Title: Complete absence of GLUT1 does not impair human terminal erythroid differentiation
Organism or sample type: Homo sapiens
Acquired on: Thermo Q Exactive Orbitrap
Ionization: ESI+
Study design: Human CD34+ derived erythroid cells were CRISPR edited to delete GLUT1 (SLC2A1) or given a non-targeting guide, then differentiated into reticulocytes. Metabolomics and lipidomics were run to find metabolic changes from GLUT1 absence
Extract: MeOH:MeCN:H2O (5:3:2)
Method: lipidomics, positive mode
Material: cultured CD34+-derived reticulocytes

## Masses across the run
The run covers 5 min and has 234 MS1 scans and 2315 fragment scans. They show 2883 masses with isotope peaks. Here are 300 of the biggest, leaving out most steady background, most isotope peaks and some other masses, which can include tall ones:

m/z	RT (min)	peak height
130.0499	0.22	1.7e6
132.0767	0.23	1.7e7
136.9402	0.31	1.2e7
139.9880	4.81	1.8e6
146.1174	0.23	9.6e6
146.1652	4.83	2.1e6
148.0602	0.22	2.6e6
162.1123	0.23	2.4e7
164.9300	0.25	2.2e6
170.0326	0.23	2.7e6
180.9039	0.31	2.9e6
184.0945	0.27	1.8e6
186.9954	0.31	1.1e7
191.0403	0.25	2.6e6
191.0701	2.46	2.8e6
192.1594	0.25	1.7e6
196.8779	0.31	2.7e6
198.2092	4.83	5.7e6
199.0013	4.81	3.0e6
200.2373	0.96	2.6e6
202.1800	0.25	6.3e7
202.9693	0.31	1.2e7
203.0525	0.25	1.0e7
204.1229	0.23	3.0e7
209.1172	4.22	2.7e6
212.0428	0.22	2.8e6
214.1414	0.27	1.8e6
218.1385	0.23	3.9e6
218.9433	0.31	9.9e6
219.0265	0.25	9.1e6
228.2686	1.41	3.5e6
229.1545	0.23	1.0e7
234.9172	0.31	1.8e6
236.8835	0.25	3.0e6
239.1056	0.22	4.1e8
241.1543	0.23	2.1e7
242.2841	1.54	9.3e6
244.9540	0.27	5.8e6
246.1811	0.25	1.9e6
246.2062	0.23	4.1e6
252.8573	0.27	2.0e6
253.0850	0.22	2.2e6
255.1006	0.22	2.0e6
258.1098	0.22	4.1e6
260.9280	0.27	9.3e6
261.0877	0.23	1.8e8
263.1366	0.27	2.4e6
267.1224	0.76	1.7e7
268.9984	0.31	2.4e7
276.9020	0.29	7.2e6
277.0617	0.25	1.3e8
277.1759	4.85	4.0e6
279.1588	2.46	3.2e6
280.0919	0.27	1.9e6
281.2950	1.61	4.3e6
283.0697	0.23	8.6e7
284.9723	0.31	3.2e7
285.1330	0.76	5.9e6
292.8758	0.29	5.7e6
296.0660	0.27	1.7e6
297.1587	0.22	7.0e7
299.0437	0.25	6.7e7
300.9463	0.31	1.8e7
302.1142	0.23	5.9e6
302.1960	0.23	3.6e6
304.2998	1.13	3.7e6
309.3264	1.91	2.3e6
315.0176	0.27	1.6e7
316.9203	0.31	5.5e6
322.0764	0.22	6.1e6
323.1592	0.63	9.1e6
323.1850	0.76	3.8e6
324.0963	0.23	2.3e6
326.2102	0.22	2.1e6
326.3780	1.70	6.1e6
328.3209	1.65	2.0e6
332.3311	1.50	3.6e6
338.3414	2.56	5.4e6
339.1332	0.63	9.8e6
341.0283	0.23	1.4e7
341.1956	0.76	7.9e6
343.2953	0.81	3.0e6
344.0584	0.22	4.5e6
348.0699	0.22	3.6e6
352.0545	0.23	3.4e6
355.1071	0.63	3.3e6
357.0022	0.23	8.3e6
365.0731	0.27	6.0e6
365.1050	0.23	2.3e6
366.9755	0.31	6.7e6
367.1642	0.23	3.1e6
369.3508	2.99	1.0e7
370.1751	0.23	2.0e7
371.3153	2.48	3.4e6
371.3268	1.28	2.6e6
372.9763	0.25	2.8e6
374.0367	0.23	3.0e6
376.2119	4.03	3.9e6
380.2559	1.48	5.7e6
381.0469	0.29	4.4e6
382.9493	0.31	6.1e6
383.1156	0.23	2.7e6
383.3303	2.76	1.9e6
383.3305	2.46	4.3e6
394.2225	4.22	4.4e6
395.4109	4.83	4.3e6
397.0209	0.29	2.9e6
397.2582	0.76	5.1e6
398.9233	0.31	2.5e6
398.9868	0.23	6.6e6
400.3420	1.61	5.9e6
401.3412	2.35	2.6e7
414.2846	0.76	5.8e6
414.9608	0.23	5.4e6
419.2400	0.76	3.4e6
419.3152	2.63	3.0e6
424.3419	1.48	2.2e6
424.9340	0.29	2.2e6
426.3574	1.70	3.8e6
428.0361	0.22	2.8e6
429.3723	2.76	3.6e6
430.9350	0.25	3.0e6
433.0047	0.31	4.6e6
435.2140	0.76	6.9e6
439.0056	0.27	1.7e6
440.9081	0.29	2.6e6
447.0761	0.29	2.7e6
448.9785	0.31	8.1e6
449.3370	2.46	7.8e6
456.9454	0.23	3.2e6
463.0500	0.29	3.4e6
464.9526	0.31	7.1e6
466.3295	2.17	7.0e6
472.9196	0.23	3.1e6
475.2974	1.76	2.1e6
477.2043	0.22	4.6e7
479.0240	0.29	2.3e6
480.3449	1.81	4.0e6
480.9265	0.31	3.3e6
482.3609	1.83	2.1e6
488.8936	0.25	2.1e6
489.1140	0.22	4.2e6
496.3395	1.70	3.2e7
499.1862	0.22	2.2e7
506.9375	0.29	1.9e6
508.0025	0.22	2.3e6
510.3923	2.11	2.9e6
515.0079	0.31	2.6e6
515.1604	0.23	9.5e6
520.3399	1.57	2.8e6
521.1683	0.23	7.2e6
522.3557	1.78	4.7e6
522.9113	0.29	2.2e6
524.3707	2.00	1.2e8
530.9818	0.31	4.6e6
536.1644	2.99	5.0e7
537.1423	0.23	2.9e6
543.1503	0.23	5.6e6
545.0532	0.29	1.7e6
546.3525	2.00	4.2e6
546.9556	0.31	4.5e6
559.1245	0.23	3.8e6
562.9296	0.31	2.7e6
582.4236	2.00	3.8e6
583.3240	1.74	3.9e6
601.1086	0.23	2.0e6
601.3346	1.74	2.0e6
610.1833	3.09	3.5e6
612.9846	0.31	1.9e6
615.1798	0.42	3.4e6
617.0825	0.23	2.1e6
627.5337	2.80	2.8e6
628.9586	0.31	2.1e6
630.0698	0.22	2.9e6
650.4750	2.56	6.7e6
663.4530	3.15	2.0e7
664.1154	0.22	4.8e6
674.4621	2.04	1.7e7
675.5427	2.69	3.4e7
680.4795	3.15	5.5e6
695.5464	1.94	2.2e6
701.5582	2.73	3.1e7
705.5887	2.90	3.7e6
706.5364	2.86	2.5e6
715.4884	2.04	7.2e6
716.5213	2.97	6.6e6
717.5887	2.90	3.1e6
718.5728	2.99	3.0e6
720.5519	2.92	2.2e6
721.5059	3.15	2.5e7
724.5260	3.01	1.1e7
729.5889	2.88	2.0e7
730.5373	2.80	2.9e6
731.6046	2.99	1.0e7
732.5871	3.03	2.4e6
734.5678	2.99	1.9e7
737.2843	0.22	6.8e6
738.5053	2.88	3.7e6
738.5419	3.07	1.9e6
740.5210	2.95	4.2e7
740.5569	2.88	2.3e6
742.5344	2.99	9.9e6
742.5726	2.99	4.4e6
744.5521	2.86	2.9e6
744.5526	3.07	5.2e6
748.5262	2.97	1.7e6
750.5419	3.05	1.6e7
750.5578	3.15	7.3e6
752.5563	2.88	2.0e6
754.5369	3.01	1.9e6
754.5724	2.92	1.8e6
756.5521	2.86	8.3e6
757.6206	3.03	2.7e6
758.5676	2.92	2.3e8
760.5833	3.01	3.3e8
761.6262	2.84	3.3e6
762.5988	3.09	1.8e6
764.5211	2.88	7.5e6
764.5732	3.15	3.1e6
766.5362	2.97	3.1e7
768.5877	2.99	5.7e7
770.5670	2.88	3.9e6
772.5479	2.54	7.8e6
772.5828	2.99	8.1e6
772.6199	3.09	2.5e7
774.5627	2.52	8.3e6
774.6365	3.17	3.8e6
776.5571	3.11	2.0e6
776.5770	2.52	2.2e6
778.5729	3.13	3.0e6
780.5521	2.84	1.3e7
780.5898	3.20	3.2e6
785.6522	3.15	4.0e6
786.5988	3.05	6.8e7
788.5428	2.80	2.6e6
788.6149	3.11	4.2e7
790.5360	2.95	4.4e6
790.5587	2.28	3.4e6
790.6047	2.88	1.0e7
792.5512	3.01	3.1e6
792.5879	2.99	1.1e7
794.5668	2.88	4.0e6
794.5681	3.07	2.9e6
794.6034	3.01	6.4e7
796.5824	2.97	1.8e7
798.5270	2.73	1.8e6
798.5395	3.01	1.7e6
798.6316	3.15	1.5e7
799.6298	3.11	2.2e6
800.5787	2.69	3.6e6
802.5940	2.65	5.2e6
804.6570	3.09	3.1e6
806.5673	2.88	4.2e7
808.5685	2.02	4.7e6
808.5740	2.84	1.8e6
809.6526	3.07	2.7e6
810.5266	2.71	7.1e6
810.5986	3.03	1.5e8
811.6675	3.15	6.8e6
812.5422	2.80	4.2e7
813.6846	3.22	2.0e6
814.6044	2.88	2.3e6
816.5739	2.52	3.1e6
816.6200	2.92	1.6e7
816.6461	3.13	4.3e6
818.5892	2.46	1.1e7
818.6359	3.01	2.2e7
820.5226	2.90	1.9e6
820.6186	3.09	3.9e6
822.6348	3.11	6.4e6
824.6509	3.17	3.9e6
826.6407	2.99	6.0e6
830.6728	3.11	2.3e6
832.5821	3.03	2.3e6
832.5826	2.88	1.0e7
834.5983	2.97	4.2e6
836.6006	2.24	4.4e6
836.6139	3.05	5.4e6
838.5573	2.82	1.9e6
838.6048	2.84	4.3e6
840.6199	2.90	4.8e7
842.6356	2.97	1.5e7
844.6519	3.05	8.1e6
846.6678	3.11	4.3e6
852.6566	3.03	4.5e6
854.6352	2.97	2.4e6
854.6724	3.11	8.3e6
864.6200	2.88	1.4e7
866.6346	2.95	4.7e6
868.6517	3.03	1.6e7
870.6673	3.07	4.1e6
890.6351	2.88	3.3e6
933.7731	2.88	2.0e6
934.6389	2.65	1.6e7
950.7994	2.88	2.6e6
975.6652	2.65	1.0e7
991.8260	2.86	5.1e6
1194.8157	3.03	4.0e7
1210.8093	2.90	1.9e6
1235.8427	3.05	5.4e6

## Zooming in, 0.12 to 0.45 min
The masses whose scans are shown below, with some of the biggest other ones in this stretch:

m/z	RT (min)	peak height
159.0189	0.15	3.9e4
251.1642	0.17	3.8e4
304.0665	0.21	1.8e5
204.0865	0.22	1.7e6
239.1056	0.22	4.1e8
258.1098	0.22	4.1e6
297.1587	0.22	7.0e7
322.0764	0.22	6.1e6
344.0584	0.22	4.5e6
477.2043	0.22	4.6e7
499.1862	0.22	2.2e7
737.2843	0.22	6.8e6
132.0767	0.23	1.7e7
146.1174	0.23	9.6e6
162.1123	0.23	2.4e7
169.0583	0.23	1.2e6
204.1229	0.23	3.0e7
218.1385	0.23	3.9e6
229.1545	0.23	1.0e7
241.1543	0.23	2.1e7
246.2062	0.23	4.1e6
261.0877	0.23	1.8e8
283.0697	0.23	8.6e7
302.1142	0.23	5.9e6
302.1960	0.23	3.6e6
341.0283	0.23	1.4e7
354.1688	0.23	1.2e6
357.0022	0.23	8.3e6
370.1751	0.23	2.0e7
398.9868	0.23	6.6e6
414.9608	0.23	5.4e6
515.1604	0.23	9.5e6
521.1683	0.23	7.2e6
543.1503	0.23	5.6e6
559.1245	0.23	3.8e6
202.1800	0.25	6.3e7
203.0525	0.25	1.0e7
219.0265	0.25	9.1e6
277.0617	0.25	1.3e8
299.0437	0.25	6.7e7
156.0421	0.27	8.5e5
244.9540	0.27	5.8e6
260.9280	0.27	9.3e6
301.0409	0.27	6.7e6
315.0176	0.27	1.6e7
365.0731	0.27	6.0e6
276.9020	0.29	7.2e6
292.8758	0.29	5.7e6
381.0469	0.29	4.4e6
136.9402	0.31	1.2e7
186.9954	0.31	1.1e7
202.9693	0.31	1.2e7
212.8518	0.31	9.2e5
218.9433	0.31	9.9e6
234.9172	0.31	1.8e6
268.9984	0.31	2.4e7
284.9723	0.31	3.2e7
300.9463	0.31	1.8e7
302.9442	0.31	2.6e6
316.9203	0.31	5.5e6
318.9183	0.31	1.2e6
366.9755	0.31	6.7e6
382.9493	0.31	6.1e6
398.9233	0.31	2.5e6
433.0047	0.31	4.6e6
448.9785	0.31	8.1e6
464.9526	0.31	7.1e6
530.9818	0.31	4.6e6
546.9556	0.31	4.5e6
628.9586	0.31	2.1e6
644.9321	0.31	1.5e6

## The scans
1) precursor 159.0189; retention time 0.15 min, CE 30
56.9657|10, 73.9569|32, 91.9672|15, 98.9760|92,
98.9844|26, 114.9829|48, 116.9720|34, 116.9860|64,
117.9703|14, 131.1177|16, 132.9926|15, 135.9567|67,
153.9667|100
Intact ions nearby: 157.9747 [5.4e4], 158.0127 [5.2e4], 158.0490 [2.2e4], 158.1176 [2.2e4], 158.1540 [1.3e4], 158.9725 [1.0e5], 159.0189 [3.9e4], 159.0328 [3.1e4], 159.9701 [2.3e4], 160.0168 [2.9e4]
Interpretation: Reads as inorganic or metal-containing ion. Confidence 0.80. The spectrum may be mixed.

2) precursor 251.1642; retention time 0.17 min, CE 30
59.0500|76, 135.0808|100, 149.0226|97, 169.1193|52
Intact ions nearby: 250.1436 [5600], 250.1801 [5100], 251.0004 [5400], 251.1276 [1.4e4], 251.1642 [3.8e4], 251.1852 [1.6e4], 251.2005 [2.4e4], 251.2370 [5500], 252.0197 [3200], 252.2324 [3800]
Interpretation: Ion formula probably C15H23O3+. Confidence 0.88. The spectrum may be mixed.
Assigned peaks:
  59.0500: C3H7O+
  135.0808: C9H11O+

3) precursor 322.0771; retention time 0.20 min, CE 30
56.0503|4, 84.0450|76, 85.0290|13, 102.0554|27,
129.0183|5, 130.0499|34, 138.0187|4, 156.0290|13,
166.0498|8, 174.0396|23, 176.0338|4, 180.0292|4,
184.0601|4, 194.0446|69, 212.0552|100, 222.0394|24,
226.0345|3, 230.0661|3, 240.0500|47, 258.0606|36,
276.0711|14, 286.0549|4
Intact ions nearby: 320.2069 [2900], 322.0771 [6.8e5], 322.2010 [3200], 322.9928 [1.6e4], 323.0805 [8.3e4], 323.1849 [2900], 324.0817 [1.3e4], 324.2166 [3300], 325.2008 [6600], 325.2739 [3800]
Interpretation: Ion C11H16NO10+, likely [M+H]+ of C11H15NO10; structure open. Confidence 1.00.
Assigned peaks:
  56.0503: C3H6N+
  84.0450: C4H6NO+
  85.0290: C4H5O2+
  102.0554: C4H8NO2+
  129.0183: C5H5O4+
  130.0499: C5H8NO3+
  138.0187: C6H4NO3+
  156.0290: C6H6NO4+
  166.0498: C8H8NO3+
  174.0396: C6H8NO5+
  184.0601: C8H10NO4+
  194.0446: C9H8NO4+
  212.0552: C9H10NO5+
  222.0394: C10H8NO5+

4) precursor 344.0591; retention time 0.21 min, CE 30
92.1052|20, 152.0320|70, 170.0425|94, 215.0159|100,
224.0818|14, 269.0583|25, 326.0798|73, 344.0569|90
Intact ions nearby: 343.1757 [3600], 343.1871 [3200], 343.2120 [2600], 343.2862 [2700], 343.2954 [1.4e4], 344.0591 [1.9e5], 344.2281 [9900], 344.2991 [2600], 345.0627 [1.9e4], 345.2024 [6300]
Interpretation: Comes out with scan 3, and the two masses fit one molecule, C11H15NO10, as [M+H]+ there and [M+Na]+ here. The ion is then C11H15NNaO10+.
Possible structures for C11H15NO10 [M+Na]+ (probability):
  O=C(O)CCC(NC(=O)CC(O)(CC(=O)O)C(=O)O)C(=O)O 0.16
  O=C(O)CCC(NC(=O)C(O)(CC(=O)O)CC(=O)O)C(=O)O 0.10
  NC(CCC(=O)OC(CC(=O)O)(CC(=O)O)C(=O)O)C(=O)O 0.09
  NC(CCC(=O)O)C(=O)OC(CC(=O)O)(CC(=O)O)C(=O)O 0.08
  NC(CCC(=O)O)C(=O)OC(=O)CC(O)(CC(=O)O)C(=O)O 0.05
  something else 0.52
Assigned peaks:
  152.0320: C5H7NNaO3+
  170.0425: C5H9NNaO4+
  215.0159: C6H8NaO7+
  344.0569: C11H15NNaO10+ precursor

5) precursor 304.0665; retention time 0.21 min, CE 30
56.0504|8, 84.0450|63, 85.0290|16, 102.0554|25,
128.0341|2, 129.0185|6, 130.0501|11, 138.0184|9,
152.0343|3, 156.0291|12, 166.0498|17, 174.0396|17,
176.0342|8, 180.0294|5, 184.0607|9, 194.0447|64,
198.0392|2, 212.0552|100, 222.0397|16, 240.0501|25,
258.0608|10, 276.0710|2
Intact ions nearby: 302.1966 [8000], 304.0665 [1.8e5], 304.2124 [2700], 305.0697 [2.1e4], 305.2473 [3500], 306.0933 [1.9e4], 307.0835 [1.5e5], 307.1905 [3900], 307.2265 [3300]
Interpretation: Ion formula C11H14NO9+; adduct and structure open. Confidence 1.00.
Possible structures (probability):
  O=C(O)CCC(C(=O)O)N1C(=O)CC(O)(CC(=O)O)C1=O as [M+H]+ 0.18
  O=C(O)CCC(NC(=O)CC(O)(CC(=O)O)C(=O)O)C(=O)O as [M+H-H2O]+ 0.07
  something else 0.75
Assigned peaks:
  56.0504: C3H6N+
  84.0450: C4H6NO+
  85.0290: C4H5O2+
  102.0554: C4H8NO2+
  129.0185: C5H5O4+
  130.0501: C5H8NO3+
  138.0184: C6H4NO3+
  156.0291: C6H6NO4+
  166.0498: C8H8NO3+
  174.0396: C6H8NO5+
  176.0342: C9H6NO3+
  180.0294: C8H6NO4+
  184.0607: C8H10NO4+
  194.0447: C9H8NO4+
  212.0552: C9H10NO5+ (C2H4O4 lost)
  222.0397: C10H8NO5+
  240.0501: C10H10NO6+ (CH2O2 + H2O lost)
  258.0608: C10H12NO7+ (CH2O2 lost)

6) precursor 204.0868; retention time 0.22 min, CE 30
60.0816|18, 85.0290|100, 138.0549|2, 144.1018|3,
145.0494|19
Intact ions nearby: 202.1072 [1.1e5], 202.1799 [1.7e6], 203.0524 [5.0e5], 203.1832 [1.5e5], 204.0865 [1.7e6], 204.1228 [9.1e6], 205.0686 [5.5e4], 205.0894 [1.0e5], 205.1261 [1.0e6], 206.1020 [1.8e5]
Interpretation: Ion formula C8H14NO5+; adduct and structure open. Confidence 0.92.
Assigned peaks:
  60.0816: C3H10N+
  85.0290: C4H5O2+
  145.0494: C6H9O4+ (C2H5NO lost)

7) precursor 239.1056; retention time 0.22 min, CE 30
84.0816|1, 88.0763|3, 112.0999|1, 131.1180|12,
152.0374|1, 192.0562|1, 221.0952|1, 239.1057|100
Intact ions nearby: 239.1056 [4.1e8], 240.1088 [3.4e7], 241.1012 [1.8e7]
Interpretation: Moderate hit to 4-(2-Hydroxyethyl)-1-piperazineethanesulfonic acid, O=S(=O)([O-])CCN1CC[NH+](CCO)CC1; C8H18N2O4S as [M+H]+. The formula is firmer than the structure.
Assigned peaks:
  84.0816: C5H10N+
  88.0763: C4H10NO+
  131.1180: C6H15N2O+
  152.0374: C4H10NO3S+ (C4H9NO lost)
  221.0952: C8H17N2O3S+ (H2O lost)
  239.1057: C8H19N2O4S+ precursor

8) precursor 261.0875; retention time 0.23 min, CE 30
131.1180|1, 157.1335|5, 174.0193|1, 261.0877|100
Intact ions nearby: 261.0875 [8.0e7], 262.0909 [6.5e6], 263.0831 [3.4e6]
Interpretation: Elutes with scan 7, and together they fit one molecule, C8H18N2O4S, as [M+H]+ there and [M+Na]+ here. Best structure, with high confidence: 4-(2-Hydroxyethyl)-1-piperazineethanesulfonic acid, O=S(=O)(O)CCN1CCN(CCO)CC1 (C8H18N2O4S, [M+Na]+). Confidence 0.96. Likely class: Diazinanes.
Possible structures for C8H18N2O4S [M+Na]+ (probability):
  4-(2-Hydroxyethyl)-1-piperazineethanesulfonic acid, O=S(=O)(O)CCN1CCN(CCO)CC1 0.96
  something else 0.04
Assigned peaks:
  131.1180: C6H15N2O+ (*N1CCN(CCO)CC1)
  157.1335: C8H17N2O+ (*CCN1CCN(CCO)CC1)
  174.0193: C4H9NNaO3S+ (C4H9NO lost)
  261.0877: C8H18N2NaO4S+ precursor

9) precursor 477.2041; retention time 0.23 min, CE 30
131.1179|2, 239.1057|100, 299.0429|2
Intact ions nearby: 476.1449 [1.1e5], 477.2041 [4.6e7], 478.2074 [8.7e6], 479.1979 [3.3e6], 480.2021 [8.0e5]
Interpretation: Elutes with scan 8, and the two masses fit one molecule, C8H18N2O4S, as [M+Na]+ there and [2M+H]+ here. The ion is then C16H37N4O8S2+.
Assigned peaks:
  239.1057: C14H13N3O+•

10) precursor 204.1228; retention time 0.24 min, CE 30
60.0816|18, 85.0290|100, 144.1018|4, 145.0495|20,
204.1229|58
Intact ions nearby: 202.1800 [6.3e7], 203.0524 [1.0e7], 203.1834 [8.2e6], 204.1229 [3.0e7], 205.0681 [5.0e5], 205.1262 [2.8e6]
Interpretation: Ion formula C9H18NO4+; adduct and structure open. Confidence 1.00.
Assigned peaks:
  60.0816: C3H10N+
  85.0290: C4H5O2+
  145.0495: C6H9O4+ (C3H9N lost)
  204.1229: C9H18NO4+ precursor

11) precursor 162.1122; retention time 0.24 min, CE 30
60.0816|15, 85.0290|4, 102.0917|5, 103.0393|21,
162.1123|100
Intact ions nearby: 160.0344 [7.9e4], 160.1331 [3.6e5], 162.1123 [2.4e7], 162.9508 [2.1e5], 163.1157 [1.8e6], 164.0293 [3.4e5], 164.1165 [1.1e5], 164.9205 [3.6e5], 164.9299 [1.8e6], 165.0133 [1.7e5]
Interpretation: Ion formula C7H16NO3+; adduct and structure open. Confidence 1.00.
Assigned peaks:
  60.0816: C3H10N+
  85.0290: C4H5O2+
  102.0917: C5H12NO+ (C2H4O2 lost)
  103.0393: C4H7O3+ (C3H9N lost)
  162.1123: C7H16NO3+ precursor

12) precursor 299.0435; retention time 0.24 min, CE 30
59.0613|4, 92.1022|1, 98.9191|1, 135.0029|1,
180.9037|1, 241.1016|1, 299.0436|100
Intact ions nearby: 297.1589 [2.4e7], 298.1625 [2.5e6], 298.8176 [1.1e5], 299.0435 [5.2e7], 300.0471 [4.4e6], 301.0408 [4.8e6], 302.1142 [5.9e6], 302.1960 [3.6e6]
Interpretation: Ion formula C8H17KN2NaO4S+; adduct and structure open. This ion alone may not settle the call. Confidence 0.95.
Assigned peaks:
  59.0613: C2H7N2+
  299.0436: C8H17KN2NaO4S+ precursor

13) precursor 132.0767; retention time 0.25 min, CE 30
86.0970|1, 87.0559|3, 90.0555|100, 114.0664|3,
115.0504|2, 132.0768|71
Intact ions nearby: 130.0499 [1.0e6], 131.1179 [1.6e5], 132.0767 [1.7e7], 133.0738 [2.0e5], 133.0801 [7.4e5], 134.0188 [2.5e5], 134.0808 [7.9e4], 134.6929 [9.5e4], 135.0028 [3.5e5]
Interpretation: Ion formula C4H10N3O2+; adduct and structure open. Confidence 1.00. Likely class: Carboxylic acids and derivatives.
Assigned peaks:
  90.0555: C3H8NO2+ (CH2N2 lost)
  132.0768: C4H10N3O2+ precursor

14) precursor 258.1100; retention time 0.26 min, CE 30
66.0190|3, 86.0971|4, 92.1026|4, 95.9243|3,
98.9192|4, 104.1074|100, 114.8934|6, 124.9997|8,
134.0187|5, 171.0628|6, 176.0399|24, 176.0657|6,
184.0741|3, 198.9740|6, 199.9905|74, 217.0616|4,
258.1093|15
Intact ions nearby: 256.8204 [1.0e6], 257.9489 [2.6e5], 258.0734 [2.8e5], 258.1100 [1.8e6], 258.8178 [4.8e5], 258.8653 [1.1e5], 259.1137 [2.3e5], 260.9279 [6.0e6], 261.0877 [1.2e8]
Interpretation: Ion formula C8H21NO6P+; adduct and structure open. Confidence 0.98. Likely class: Glycerophospholipids. This scan alone may not settle the call.
Assigned peaks:
  86.0971: C5H12N+
  104.1074: C5H14NO+
  124.9997: C2H6O4P+
  258.1093: C8H21NO6P+ precursor

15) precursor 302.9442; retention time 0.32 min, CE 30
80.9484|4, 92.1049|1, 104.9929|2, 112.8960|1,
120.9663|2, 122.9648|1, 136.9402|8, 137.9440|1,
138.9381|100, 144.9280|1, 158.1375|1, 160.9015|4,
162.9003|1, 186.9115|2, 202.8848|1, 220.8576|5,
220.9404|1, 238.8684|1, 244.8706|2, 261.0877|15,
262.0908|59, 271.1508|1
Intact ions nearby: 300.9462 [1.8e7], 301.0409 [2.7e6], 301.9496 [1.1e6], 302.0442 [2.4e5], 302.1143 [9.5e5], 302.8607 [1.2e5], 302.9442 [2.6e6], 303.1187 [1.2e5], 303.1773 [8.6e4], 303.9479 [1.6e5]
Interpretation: Reads as inorganic or metal-containing ion. Confidence 0.80.

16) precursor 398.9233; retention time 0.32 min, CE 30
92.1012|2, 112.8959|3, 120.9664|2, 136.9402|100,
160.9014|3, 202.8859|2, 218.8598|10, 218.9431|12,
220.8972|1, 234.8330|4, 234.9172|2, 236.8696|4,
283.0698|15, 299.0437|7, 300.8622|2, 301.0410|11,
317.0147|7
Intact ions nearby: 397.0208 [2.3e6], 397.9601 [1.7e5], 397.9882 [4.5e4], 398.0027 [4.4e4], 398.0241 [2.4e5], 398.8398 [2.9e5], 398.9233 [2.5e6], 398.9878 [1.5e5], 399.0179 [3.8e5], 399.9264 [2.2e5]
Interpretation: Reads as inorganic or metal-containing ion. Confidence 0.80.

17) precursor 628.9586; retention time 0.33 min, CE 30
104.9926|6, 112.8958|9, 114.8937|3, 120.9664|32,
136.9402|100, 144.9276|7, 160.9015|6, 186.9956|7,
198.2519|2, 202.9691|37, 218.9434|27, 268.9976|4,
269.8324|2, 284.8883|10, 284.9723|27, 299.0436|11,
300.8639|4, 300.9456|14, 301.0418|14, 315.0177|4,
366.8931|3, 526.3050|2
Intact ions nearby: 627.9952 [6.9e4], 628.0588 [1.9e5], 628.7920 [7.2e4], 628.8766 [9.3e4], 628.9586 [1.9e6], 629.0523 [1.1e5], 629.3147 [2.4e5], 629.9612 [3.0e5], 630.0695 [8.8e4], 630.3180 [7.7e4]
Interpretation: Reads as inorganic or metal-containing ion. Confidence 0.80.

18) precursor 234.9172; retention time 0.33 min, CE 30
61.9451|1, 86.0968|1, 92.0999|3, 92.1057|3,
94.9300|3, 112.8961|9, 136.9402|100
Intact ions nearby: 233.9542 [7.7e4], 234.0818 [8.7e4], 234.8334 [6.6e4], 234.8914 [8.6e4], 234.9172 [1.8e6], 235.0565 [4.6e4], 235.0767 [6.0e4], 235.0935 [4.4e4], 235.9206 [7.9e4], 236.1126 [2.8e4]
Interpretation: Probably not a sample metabolite as such: salt cluster ion, C2H6O6PK2+. Confidence 0.97.

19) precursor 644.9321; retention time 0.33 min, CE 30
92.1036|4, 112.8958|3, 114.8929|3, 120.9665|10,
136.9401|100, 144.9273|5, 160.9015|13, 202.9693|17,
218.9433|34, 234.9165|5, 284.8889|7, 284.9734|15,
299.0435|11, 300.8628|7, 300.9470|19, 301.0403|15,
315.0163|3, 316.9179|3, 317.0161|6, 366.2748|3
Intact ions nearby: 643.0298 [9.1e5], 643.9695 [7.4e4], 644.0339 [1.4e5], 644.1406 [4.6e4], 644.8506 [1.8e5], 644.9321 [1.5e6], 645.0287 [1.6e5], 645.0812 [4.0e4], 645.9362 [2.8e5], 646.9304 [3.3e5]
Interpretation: Reads as inorganic or metal-containing ion. Confidence 0.80.

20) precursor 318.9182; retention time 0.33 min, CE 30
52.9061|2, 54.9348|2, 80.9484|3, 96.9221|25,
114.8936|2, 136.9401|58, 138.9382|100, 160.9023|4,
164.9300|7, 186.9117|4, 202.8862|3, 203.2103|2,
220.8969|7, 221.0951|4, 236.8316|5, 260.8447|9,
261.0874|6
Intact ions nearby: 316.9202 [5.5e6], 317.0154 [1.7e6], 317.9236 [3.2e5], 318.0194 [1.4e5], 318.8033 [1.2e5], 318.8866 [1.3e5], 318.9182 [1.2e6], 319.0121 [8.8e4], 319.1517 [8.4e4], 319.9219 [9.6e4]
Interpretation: Reads as inorganic or metal-containing ion. Confidence 0.80.

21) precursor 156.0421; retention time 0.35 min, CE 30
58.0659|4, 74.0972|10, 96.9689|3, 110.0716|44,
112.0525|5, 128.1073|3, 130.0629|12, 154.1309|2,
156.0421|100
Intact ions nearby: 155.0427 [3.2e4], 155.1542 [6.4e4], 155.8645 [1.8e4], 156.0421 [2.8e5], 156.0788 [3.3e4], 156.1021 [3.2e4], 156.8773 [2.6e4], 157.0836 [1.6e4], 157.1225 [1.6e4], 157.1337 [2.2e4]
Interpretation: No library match. No confident formula. Losses from the precursor: CO2 to 112.0525.

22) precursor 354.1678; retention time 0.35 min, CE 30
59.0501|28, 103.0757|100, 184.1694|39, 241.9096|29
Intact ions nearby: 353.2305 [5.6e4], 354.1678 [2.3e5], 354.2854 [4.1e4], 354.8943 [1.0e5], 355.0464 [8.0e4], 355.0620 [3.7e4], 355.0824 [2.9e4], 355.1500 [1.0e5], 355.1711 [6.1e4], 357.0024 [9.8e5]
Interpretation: Ion formula probably C19H25NNaO4+. Confidence 0.51.
Possible structures for C19H25NO4 [M+Na]+ (probability):
  Neopynamin, CC(C)=CC1C(C(=O)OCN2C(=O)C3=C(CCCC3)C2=O)C1(C)C 0.10
  something else 0.90
Assigned peaks:
  59.0501: C3H7O+
  103.0757: C5H11O2+
  184.1694: C11H22NO+

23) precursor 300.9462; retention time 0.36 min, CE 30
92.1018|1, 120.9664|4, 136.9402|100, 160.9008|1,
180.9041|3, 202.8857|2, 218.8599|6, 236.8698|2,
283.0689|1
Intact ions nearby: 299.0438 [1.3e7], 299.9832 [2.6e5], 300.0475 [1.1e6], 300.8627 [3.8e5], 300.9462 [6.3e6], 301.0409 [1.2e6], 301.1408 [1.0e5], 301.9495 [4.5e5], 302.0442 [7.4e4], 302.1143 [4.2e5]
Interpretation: Probably not a sample metabolite as such: salt cluster ion, C6H9O6Na2K2+. Confidence 0.97.

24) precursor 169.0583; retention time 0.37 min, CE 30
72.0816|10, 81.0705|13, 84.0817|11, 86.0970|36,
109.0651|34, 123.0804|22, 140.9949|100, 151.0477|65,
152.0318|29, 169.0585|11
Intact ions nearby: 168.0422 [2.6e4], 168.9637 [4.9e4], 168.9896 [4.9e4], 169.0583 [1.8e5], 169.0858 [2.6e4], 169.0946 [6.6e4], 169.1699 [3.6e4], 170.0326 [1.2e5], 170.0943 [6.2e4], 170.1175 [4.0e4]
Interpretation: Ion formula C5H10N2NaO3+; adduct and structure open. This scan alone may not settle the call. The spectrum may be mixed.

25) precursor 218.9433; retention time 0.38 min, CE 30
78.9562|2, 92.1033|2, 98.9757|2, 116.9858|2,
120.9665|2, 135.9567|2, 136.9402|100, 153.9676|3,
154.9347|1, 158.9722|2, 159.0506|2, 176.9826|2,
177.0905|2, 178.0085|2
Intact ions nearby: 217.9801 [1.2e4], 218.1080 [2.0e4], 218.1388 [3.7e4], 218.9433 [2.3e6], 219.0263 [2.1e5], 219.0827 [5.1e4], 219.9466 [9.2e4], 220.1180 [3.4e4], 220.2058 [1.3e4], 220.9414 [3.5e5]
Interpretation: Reads as inorganic or metal-containing ion. Confidence 0.80.

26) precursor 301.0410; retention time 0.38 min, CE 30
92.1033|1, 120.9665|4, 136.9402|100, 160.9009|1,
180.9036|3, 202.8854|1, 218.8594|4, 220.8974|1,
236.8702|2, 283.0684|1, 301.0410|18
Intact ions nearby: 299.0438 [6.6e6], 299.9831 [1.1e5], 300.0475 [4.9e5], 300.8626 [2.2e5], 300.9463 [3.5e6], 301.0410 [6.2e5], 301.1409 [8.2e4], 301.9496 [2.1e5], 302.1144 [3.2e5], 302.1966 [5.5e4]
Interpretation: Reads as inorganic or metal-containing ion. Confidence 0.80. The spectrum may be mixed.

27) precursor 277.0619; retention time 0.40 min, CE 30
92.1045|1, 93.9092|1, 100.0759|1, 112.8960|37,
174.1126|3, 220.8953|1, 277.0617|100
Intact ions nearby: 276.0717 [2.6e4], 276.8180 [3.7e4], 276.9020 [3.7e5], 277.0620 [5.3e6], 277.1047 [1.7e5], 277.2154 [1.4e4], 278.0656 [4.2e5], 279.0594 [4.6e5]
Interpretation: Appears at about the same time as scan 8, and together they fit one molecule, C8H18N2O4S, as [M+Na]+ there and [M+K]+ here. So this ion is probably C8H18KN2O4S+.

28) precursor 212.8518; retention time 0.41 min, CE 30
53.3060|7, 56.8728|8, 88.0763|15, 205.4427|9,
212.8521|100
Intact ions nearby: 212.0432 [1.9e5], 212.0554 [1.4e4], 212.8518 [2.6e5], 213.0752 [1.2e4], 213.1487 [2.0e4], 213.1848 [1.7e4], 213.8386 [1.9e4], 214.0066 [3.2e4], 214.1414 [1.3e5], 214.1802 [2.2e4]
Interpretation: Reads as inorganic or metal-containing ion. This scan alone may not settle the call. Confidence 0.78.

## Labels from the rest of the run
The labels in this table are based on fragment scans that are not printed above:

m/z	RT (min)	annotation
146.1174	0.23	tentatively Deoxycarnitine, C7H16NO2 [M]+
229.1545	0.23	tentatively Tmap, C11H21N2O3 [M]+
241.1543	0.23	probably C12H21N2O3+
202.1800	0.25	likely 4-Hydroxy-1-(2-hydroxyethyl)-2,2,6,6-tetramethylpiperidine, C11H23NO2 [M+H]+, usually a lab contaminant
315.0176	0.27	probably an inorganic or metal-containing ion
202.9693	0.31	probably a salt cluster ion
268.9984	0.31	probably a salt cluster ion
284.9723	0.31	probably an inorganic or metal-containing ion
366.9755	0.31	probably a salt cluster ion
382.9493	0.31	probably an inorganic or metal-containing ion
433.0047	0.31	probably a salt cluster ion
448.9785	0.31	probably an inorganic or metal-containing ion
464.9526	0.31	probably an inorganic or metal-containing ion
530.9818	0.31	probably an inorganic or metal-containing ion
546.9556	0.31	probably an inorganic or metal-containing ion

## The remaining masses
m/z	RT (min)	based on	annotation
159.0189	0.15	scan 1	probably an inorganic or metal-containing ion
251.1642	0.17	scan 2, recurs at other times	tentatively C15H23O3+ (the spectrum may be mixed) (perhaps background, or a peak's tail)
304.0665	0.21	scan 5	C11H14NO9+
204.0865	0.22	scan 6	C8H14NO5+
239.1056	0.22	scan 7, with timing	probably [M+H]+ of the molecule that gives 261.0877 (C8H18N2O4S), usually a lab contaminant
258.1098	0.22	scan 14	probably C8H21NO6P+
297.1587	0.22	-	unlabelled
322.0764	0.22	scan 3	probably C11H15NO10 [M+H]+
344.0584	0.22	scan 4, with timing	probably [M+Na]+ of the molecule that gives 322.0764 (C11H15NO10)
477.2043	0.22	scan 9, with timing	probably [2M+H]+ of the molecule that gives 261.0877 (C8H18N2O4S), usually a lab contaminant
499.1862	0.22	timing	probably [2M+Na]+ of the molecule that gives 261.0877 (C8H18N2O4S), usually a lab contaminant
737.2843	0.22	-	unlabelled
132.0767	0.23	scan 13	C4H10N3O2+
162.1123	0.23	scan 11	C7H16NO3+
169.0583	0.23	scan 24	probably C5H10N2NaO3+ (the spectrum may be mixed)
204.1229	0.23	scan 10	C9H18NO4+
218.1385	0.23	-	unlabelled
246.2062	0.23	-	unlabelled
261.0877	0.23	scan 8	4-(2-Hydroxyethyl)-1-piperazineethanesulfonic acid, C8H18N2O4S [M+Na]+, usually a lab contaminant
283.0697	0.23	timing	probably [M+2Na-H]+ of the molecule that gives 261.0877 (C8H18N2O4S), usually a lab contaminant
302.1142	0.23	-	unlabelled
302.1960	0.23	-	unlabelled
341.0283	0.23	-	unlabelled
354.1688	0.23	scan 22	tentatively C19H25NNaO4+
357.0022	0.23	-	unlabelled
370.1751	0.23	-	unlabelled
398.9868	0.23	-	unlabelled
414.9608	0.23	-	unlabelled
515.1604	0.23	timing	probably [2M+K]+ of the molecule that gives 261.0877 (C8H18N2O4S), usually a lab contaminant
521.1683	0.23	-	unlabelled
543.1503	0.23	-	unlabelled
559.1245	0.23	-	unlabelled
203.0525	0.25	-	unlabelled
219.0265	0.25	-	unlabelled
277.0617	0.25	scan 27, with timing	probably [M+K]+ of the molecule that gives 261.0877 (C8H18N2O4S), usually a lab contaminant
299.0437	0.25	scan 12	probably C8H17KN2NaO4S+
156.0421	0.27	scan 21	unlabelled
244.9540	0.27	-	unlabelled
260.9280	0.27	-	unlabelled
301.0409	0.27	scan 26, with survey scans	probably an isotope peak of 299.0437
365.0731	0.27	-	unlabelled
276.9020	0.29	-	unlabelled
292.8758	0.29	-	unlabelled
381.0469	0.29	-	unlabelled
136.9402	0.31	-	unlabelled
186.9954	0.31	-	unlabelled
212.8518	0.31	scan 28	probably an inorganic or metal-containing ion
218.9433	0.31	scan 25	probably an inorganic or metal-containing ion
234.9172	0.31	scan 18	probably a salt cluster ion
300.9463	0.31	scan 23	probably a salt cluster ion
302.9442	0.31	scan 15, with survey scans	probably an isotope peak of 300.9463
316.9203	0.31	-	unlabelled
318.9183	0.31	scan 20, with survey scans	probably an isotope peak of 316.9203
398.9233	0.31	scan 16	probably an inorganic or metal-containing ion
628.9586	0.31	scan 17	probably an inorganic or metal-containing ion
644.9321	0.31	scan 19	probably an inorganic or metal-containing ion

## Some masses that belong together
- At 0.22 min, 2 masses probably come from one molecule, C11H15NO10: 322.0764 [M+H]+ and 344.0584 [M+Na]+.
- At 0.23 min, 7 masses probably come from one molecule, 4-(2-Hydroxyethyl)-1-piperazineethanesulfonic acid (C8H18N2O4S), usually a lab contaminant: 261.0877 [M+Na]+, 239.1056 [M+H]+, 277.0617 [M+K]+, 283.0697 [M+2Na-H]+, 477.2043 [2M+H]+, 499.1862 [2M+Na]+ and 515.1604 [2M+K]+.